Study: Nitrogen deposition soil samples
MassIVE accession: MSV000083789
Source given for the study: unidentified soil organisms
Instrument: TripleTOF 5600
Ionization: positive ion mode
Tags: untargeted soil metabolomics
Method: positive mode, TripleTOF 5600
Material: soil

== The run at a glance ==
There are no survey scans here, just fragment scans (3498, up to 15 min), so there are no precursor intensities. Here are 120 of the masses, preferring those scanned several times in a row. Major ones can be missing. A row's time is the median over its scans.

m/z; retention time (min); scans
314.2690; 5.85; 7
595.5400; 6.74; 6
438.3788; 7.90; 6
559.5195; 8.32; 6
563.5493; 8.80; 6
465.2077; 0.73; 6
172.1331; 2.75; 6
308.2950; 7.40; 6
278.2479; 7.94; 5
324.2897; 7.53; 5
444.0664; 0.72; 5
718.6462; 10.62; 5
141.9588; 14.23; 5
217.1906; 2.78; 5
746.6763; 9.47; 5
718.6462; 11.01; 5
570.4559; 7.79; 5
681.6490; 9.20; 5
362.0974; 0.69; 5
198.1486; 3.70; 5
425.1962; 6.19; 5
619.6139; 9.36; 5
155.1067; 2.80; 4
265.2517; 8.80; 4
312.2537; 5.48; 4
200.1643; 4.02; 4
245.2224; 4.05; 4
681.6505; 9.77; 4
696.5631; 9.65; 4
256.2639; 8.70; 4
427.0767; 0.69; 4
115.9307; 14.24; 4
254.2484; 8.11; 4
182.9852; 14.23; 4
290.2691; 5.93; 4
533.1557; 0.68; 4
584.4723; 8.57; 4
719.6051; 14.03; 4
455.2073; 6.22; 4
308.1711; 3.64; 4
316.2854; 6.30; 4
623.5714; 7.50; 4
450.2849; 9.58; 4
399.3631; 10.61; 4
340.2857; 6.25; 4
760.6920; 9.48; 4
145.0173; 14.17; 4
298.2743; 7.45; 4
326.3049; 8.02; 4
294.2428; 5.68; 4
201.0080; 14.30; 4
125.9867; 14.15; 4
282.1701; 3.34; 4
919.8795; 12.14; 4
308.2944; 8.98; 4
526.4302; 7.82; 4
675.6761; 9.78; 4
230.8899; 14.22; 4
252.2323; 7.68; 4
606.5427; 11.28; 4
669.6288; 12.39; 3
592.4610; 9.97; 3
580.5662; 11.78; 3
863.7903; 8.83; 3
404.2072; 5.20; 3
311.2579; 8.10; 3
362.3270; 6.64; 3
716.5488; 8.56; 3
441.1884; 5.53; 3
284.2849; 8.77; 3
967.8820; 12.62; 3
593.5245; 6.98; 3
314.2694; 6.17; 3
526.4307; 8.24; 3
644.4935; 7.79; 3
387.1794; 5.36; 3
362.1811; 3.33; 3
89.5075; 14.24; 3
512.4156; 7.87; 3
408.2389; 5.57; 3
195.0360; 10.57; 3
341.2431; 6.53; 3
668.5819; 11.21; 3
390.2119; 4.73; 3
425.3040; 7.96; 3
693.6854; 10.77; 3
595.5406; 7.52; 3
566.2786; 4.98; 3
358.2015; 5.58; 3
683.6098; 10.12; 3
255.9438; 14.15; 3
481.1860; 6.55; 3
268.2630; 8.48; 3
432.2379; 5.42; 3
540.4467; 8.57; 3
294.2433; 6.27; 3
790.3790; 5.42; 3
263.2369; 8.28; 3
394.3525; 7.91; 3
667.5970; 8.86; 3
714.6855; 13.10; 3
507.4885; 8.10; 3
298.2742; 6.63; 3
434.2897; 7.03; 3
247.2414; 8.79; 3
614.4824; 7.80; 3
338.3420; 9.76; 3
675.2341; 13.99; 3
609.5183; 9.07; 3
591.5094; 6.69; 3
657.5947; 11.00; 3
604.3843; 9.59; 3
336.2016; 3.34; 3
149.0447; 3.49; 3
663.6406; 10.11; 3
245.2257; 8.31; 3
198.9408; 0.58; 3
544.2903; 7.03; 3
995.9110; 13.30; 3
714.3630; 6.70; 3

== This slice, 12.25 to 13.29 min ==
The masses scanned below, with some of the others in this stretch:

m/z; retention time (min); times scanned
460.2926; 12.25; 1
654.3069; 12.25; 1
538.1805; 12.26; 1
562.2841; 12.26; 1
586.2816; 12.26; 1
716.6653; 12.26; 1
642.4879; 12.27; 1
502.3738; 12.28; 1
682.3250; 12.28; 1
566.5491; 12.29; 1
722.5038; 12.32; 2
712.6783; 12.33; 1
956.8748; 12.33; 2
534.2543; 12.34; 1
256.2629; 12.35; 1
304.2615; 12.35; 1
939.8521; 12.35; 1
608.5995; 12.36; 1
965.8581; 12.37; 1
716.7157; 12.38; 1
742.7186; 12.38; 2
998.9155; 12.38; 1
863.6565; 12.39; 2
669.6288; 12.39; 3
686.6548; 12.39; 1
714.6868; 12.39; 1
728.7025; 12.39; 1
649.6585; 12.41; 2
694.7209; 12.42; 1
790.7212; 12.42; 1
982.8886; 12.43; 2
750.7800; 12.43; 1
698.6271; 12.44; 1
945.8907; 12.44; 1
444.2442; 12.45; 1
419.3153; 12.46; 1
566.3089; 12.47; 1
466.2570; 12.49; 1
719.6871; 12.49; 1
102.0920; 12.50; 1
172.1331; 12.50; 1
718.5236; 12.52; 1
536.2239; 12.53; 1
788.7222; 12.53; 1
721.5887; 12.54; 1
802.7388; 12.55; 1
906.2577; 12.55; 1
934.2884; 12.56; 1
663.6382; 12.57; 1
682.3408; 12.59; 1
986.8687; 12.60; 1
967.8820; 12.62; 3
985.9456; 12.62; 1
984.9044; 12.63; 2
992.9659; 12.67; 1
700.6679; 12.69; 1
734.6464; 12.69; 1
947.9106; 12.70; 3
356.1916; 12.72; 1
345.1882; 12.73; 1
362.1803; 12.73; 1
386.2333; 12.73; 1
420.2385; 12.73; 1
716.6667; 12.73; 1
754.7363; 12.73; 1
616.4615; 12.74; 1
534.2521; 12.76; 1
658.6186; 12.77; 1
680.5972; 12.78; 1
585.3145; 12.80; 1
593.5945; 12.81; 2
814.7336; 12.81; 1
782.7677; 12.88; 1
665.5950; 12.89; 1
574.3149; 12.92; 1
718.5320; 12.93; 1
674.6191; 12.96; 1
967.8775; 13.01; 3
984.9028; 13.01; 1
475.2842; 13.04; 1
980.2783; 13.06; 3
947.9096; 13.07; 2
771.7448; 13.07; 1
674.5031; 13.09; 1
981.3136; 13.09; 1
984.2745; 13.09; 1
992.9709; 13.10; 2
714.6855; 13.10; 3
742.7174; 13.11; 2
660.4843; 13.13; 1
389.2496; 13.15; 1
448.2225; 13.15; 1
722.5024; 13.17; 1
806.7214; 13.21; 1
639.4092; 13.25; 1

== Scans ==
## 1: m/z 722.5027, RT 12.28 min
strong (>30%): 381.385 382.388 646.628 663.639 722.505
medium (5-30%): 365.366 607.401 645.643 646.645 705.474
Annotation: Mass differences fit NH3 to 705.474. Formula: undetermined. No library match.

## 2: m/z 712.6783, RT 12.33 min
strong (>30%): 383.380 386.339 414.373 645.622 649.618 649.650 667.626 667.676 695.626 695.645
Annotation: Mass differences fit C2H7N to 667.626. Formula: undetermined. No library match.

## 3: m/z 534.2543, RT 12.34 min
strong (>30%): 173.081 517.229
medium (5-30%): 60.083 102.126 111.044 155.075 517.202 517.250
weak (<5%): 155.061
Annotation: Mass differences fit NH3 to 517.229. Formula: undetermined. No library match.

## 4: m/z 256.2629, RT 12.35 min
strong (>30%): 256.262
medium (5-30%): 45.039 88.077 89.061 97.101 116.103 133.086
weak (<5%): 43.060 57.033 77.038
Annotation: Tentative composition C16H34NO+.

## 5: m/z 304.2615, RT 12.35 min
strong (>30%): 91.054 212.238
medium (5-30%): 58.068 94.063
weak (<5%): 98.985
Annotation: Tentatively the lipid FA 18:1 amide (C18H35NO, [M+Na]+). Another ion of the same compound would help confirm this. Estimated probability 0.63.
Peak formulas, by exact mass: 91.054 C7H7+ | 94.063 C4H9NNa+ | 212.238 C14H30N+ loss of C4H5NaO

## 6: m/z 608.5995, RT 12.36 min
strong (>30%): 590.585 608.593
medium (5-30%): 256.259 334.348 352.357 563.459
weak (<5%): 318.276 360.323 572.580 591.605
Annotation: Tentatively the lipid Cer 39:1;O2 (C39H77NO3, [M+H]+). Estimated probability 0.59.
Peak formulas, by exact mass: 334.348 C23H44N+ | 352.357 C23H46NO+ | 572.580 C39H74NO+ loss of 2 H2O | 590.585 C39H76NO2+ loss of H2O | 608.593 C39H78NO3+ (precursor)

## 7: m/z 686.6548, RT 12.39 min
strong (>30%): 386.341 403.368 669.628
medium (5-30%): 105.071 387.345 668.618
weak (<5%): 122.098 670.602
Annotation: C44H84N3O2+; most likely C44H80N2O2 as [M+NH4]+. No structure assigned. Estimated probability 0.80.
Peak formulas, by exact mass: 105.071 C8H9+ | 386.341 C26H44NO+ | 403.368 C26H47N2O+ | 669.628 C44H81N2O2+ loss of NH3
Possible structures for C44H80N2O2 [M+NH4]+ (probability): 48% CCCCCCCCCCCCCCCCCC(=O)NCc1cccc(CNC(=O)CCCCCCCCCCCCCCCCC)c1 | 3% CCCCCCCCCCCCCCCCCC(=O)NCc1ccc(CNC(=O)CCCCCCCCCCCCCCCCC)cc1 | 49% something else

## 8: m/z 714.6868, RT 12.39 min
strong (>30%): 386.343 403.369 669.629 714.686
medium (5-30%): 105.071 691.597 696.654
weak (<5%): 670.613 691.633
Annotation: Mass differences fit C2H7N to 669.629. Low-mass fragments fit 105.071 C8H9+. Candidate ion formulas, none certain: C46H88N3O2+, score 0.41. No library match.

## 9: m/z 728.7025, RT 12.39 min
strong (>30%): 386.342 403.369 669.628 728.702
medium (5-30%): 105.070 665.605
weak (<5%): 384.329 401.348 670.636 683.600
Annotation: Mass differences fit C3H9N to 669.628. Low-mass fragments fit 105.070 C8H9+. Formula: undetermined. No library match.

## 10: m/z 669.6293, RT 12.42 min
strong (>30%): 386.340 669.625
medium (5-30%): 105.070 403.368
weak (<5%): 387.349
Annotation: Appears at about the same time as scan 7, and together they fit one molecule, C44H80N2O2, as [M+NH4]+ there and [M+H]+ here. Tentatively CCCCCCCCCCCCCCCCCC(=O)NCc1cccc(CNC(=O)CCCCCCCCCCCCCCCCC)c1 or a related isomer (C44H80N2O2, [M+H]+). Estimated probability 0.61.
Peak formulas, by exact mass: 105.070 C8H9+ | 386.340 C26H44NO+ | 403.368 C26H47N2O+ | 669.625 C44H81N2O2+ (precursor)

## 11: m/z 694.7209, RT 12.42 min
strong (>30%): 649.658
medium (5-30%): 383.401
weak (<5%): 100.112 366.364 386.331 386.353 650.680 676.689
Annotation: Candidate ion formulas, none certain: C49H92N+, score 0.49. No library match.

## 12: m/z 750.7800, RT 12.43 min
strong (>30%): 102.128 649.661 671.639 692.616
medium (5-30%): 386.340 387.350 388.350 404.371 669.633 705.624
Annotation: Low-mass fragments fit 102.128 C6H16N+. Formula: undetermined. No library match.

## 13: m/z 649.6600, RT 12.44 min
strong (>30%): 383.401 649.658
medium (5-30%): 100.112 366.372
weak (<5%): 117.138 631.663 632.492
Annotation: C42H85N2O2+; most likely C42H84N2O2 as [M+H]+. No structure assigned. Estimated probability 0.99.
Peak formulas, by exact mass: 100.112 C6H14N+ | 366.372 C24H48NO+ | 383.401 C24H51N2O+ | 649.658 C42H85N2O2+ (precursor)
Possible structures for C42H84N2O2 [M+H]+ (probability): 57% N-[6-(octadecanoylamino)hexyl]octadecanamide, CCCCCCCCCCCCCCCCCC(=O)NCCCCCCNC(=O)CCCCCCCCCCCCCCCCC | 43% something else

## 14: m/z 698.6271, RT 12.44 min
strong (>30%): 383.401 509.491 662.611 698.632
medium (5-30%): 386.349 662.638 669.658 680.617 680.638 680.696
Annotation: Tentative composition C42H84NO6+. Estimated probability 0.61.
Peak formulas, by exact mass: 509.491 C33H65O3+ loss of C9H19NO3 | 662.611 C42H80NO4+ loss of 2 H2O | 680.617 C42H82NO5+ loss of H2O | 698.632 C42H84NO6+ (precursor)

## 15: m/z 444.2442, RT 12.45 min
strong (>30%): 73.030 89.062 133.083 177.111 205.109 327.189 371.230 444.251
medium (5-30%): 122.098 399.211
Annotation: Low-mass fragments fit 73.030 C3H5O2+. Formula: undetermined. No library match.

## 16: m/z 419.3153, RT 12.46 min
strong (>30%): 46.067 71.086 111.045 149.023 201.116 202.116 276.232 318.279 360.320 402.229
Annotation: Tentative composition C26H43O4+.

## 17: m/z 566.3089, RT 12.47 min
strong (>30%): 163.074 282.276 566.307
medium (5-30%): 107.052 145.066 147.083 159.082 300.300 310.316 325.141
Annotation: Formula: undetermined. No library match.

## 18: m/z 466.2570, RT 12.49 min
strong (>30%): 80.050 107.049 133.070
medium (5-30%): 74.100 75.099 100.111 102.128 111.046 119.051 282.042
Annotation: Low-mass fragments fit 102.128 C6H16N+, 100.111 C6H14N+, 80.050 C5H6N+. Formula: undetermined. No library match.

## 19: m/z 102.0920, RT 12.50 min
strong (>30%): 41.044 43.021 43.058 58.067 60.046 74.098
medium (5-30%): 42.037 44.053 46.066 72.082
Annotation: Composition C5H12NO+; not identified further.

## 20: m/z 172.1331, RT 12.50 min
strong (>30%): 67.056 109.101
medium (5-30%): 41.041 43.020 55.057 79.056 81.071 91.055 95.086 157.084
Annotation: Composition C9H18NO2+; not identified further. Estimated probability 1.00.
Peak formulas, by exact mass: 67.056 C5H7+ loss of C4H11NO2 | 81.071 C6H9+ loss of C3H9NO2 | 91.055 C7H7+ | 95.086 C7H11+ loss of C2H7NO2 | 109.101 C8H13+ loss of CH5NO2

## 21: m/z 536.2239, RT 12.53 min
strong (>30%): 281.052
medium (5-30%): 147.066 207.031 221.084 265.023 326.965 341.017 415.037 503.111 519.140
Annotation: Likely siloxane background ion. Estimated probability 0.95.

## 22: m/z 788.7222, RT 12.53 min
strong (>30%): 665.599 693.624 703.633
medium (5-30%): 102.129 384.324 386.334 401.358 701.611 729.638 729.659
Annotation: Low-mass fragments fit 102.129 C6H16N+. Formula: undetermined. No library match.

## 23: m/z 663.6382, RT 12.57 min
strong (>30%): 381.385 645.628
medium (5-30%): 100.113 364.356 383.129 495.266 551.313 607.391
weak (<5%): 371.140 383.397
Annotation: C42H83N2O3+; most likely C42H82N2O3 as [M+H]+. No structure assigned. Estimated probability 0.74.
Peak formulas, by exact mass: 100.113 C6H14N+ | 364.356 C24H46NO+ | 381.385 C24H49N2O+ | 645.628 C42H81N2O2+ loss of H2O
Possible structures (probability): 6% CCCCCCC(O)CCCCCCCCCCC(=O)NCCCCCCNC(=O)CCCCCCCCCCC(O)CCCCCC as [M+H-H2O]+ | 6% CCCCCCCCC=CCCCCCCCC(=O)NCCCCCCNC(=O)CCCCCCCCCCC(O)CCCCCC as [M+H]+ (in silico) | 88% something else

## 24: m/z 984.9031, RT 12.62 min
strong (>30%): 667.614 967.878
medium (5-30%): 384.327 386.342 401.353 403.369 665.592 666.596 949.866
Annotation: Mass differences fit NH3 to 967.878, H2O + NH3 to 949.866. Formula: undetermined. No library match.

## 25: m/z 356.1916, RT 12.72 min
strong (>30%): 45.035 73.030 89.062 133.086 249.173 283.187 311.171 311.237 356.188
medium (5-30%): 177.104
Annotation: [M+NH4]+ of C14H26O9; best candidate, uncertain: O=C(O)CCOCCOCCOCCOCCOCCC(=O)O.

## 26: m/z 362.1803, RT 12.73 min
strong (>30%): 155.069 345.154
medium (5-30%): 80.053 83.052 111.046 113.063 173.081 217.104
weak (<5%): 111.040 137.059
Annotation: C16H28NO8+; most likely C16H24O8 as [M+NH4]+. No structure assigned. Estimated probability 0.96.
Peak formulas, by exact mass: 111.046 C6H7O2+ | 137.059 C8H9O2+ | 155.069 C8H11O3+ | 173.081 C8H13O4+ loss of C8H15NO4 | 345.154 C16H25O8+ loss of NH3
Possible structures for C16H24O8 [M+NH4]+ (probability): 32% 1,4,11,14-tetraoxacycloicosane-5,10,15,20-tetrone, O=C1CCCCC(=O)OCCOC(=O)CCCCC(=O)OCCO1 | 3% 1,6,11,16-tetraoxacycloicosane-2,5,12,15-tetrone, O=C1CCC(=O)OCCCCOC(=O)CCC(=O)OCCCCO1 | 65% something else

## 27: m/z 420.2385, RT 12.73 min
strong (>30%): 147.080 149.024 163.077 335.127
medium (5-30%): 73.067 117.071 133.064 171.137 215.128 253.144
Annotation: Formula: undetermined. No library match.

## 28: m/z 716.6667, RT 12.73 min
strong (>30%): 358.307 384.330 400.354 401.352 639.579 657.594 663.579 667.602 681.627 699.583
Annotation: Mass differences fit H2O + NH3 to 681.627, C3H9N to 657.594. Formula: undetermined. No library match.

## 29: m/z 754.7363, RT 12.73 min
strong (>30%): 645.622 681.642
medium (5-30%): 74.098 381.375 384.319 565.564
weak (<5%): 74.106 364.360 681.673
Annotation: Low-mass fragments fit 74.098 C4H12N+. Candidate ion formulas, none certain: C51H96NO2+, score 0.11. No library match.

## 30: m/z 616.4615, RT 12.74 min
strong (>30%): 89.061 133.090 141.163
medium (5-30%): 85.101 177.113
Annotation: Tentatively CCCCCCCCCCOCCOCCOCCOCCOCCOCCOCCOCCOCCOCCO or a related isomer (C30H62O11, [M+NH4]+). Estimated probability 0.60. Class: Organooxygen compounds.
Peak formulas, by exact mass: 85.101 C6H13+ | 89.061 C4H9O2+ | 141.163 C10H21+ | 177.113 C8H17O4+

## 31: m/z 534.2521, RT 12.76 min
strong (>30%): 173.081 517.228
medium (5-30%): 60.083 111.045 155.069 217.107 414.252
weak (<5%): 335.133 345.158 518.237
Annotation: Composition C24H40NO12+; not identified further. Estimated probability 0.93.
Peak formulas, by exact mass: 111.045 C6H7O2+ | 173.081 C8H13O4+ | 217.107 C10H17O5+ | 414.252 C21H36NO7+ loss of C3H4O5 | 517.228 C24H37O12+ loss of NH3

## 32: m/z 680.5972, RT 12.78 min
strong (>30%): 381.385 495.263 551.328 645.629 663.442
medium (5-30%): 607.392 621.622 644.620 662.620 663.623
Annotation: Mass differences fit HCl to 644.620. Formula: undetermined. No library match.

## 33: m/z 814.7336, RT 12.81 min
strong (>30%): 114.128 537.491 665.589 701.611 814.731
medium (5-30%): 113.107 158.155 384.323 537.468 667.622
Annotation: Low-mass fragments fit 158.155 C9H20NO+, 114.128 C7H16N+, 113.107 C6H13N2+. Formula: undetermined. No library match.

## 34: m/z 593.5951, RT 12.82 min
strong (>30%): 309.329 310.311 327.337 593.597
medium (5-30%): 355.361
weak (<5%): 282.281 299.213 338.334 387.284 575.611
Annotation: Likely CCCCCCCCCCCCCCCCCC(=O)NCCNC(=O)CCCCCCCCCCCCCCCCC or a close isomer (C38H76N2O2, [M+H]+). Estimated probability 0.74. Class: Fatty Acyls.
Peak formulas, by exact mass: 309.329 C20H41N2+ | 310.311 C20H40NO+ | 327.337 C20H43N2O+ | 355.361 C23H47O2+ | 593.597 C38H77N2O2+ (precursor)

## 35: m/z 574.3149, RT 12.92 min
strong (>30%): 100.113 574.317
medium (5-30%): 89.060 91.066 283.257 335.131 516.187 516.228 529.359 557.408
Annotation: Low-mass fragments fit 100.113 C6H14N+, 89.060 C4H9O2+. Formula: undetermined. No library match.

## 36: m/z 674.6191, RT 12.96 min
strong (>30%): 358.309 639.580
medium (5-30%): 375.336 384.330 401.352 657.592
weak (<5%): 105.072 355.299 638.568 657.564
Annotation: Mass differences fit NH3 to 657.592, H2O + NH3 to 639.580. Formula: undetermined. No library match.

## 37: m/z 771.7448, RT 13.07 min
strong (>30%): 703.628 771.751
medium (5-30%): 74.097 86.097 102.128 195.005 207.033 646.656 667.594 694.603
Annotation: Low-mass fragments fit 102.128 C6H16N+, 86.097 C5H12N+, 74.097 C4H12N+. Formula: undetermined. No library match.

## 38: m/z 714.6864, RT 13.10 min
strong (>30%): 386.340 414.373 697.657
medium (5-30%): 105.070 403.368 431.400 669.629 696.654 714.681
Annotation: C46H88N3O2+; most likely C46H84N2O2 as [M+NH4]+. No structure assigned. Estimated probability 0.74.
Peak formulas, by exact mass: 105.070 C8H9+ | 386.340 C26H44NO+ | 403.368 C26H47N2O+ | 414.373 C28H48NO+ | 431.400 C28H51N2O+ | 669.629 C44H81N2O2+ loss of C2H7N | 697.657 C46H85N2O2+ loss of NH3 | 714.681 C46H88N3O2+ (precursor)
Possible structures for C46H84N2O2 [M+NH4]+ (probability): 16% CCCCCCCCCCCCCCCCCCCC(=O)NCc1cccc(CNC(=O)CCCCCCCCCCCCCCCCC)c1 (in silico) | 84% something else

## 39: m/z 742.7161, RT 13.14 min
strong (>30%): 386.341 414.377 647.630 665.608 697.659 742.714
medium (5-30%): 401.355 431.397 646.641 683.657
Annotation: Mass differences fit C2H7N to 697.659. Formula: undetermined. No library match.

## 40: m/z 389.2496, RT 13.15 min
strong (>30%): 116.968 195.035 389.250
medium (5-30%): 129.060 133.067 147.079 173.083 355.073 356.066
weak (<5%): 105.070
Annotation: Tentative composition C18H38NaO7+. Another ion of the same compound would help confirm this.

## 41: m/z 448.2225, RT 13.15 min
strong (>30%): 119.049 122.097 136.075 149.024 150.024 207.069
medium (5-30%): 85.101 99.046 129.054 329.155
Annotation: Low-mass fragments fit 122.097 C8H12N+, 99.046 C5H7O2+, 85.101 C6H13+. Formula: undetermined. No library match.

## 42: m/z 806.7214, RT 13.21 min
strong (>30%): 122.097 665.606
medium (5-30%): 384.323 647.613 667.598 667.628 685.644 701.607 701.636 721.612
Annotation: Low-mass fragments fit 122.097 C8H12N+. Formula: undetermined. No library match.

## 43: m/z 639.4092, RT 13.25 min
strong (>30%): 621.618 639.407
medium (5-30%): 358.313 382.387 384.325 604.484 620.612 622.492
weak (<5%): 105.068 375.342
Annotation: Tentative composition C33H60NaO10+. Another ion of the same compound would help confirm this.

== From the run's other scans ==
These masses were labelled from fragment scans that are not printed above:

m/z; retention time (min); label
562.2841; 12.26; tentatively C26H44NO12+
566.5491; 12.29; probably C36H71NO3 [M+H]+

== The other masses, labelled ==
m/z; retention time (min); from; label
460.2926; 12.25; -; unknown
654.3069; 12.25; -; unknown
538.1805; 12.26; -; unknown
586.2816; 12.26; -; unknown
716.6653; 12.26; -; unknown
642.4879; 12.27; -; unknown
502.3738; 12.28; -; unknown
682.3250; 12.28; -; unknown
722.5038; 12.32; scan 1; unknown
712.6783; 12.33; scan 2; unknown
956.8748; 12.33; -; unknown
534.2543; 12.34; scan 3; unknown
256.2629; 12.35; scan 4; tentatively C16H34NO+
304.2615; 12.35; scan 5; tentatively FA 18:1 amide, C18H35NO [M+Na]+, usually a lab contaminant
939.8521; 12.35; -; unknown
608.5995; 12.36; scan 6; tentatively Cer 39:1;O2, C39H77NO3 [M+H]+
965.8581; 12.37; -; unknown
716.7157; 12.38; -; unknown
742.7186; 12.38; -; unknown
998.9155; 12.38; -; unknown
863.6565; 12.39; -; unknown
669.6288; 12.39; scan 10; tentatively CCCCCCCCCCCCCCCCCC(=O)NCc1cccc(CNC(=O)CCCCCCCCCCCCCCCCC)c1 or an isomer, C44H80N2O2 [M+H]+, usually a lab contaminant
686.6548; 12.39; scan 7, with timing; probably [M+NH4]+ of the molecule that gives 669.6288 (C44H80N2O2), usually a lab contaminant
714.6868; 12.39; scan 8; unknown
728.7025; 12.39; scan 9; unknown
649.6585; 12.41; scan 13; probably C42H84N2O2 [M+H]+
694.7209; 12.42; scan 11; unknown
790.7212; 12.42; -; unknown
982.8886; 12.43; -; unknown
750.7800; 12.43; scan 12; unknown
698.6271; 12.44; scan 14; tentatively C42H84NO6+
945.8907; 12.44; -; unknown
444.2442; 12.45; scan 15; unknown
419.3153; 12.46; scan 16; tentatively C26H43O4+
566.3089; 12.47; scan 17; unknown
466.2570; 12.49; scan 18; unknown
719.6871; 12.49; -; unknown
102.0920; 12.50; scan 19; probably C5H12NO+
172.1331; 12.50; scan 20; C9H18NO2+
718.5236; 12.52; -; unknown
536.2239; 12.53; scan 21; probably a siloxane background ion
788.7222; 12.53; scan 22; unknown
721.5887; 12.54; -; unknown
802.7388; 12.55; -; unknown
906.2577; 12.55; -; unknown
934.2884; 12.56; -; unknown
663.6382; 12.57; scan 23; probably C42H82N2O3 [M+H]+
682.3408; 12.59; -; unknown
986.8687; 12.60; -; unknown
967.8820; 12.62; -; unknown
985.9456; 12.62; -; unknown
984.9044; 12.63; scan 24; unknown
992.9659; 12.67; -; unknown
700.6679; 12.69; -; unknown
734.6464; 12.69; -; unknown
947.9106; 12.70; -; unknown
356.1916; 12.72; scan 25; tentatively O=C(O)CCOCCOCCOCCOCCOCCC(=O)O, C14H26O9 [M+NH4]+, usually a lab contaminant
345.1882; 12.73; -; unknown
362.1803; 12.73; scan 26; probably C16H24O8 [M+NH4]+
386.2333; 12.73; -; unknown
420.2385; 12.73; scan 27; unknown
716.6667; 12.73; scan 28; unknown
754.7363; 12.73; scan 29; unknown
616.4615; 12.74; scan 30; tentatively CCCCCCCCCCOCCOCCOCCOCCOCCOCCOCCOCCOCCOCCO or an isomer, C30H62O11 [M+NH4]+, usually a lab contaminant
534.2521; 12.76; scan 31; C24H40NO12+
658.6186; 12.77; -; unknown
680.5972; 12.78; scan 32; unknown
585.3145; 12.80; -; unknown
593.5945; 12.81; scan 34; likely CCCCCCCCCCCCCCCCCC(=O)NCCNC(=O)CCCCCCCCCCCCCCCCC or an isomer, C38H76N2O2 [M+H]+, usually a lab contaminant
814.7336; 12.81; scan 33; unknown
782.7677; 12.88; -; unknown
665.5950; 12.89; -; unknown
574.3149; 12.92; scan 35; unknown
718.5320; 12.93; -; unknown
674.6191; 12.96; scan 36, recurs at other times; unknown (perhaps background, or a peak's tail)
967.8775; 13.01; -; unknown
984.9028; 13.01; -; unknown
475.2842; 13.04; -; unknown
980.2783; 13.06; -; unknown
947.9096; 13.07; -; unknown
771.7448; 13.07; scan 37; unknown
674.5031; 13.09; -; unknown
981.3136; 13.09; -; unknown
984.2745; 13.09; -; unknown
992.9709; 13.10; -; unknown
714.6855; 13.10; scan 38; probably C46H84N2O2 [M+NH4]+
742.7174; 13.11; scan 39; unknown
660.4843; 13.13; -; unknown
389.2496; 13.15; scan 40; tentatively C18H38NaO7+
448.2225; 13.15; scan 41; unknown
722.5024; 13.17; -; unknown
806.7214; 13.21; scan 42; unknown
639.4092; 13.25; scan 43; tentatively C33H60NaO10+

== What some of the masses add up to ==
- At 12.39 min, 2 masses probably come from one molecule, tentatively CCCCCCCCCCCCCCCCCC(=O)NCc1cccc(CNC(=O)CCCCCCCCCCCCCCCCC)c1 or an isomer (C44H80N2O2), usually a lab contaminant: 669.6288 [M+H]+ and 686.6548 [M+NH4]+.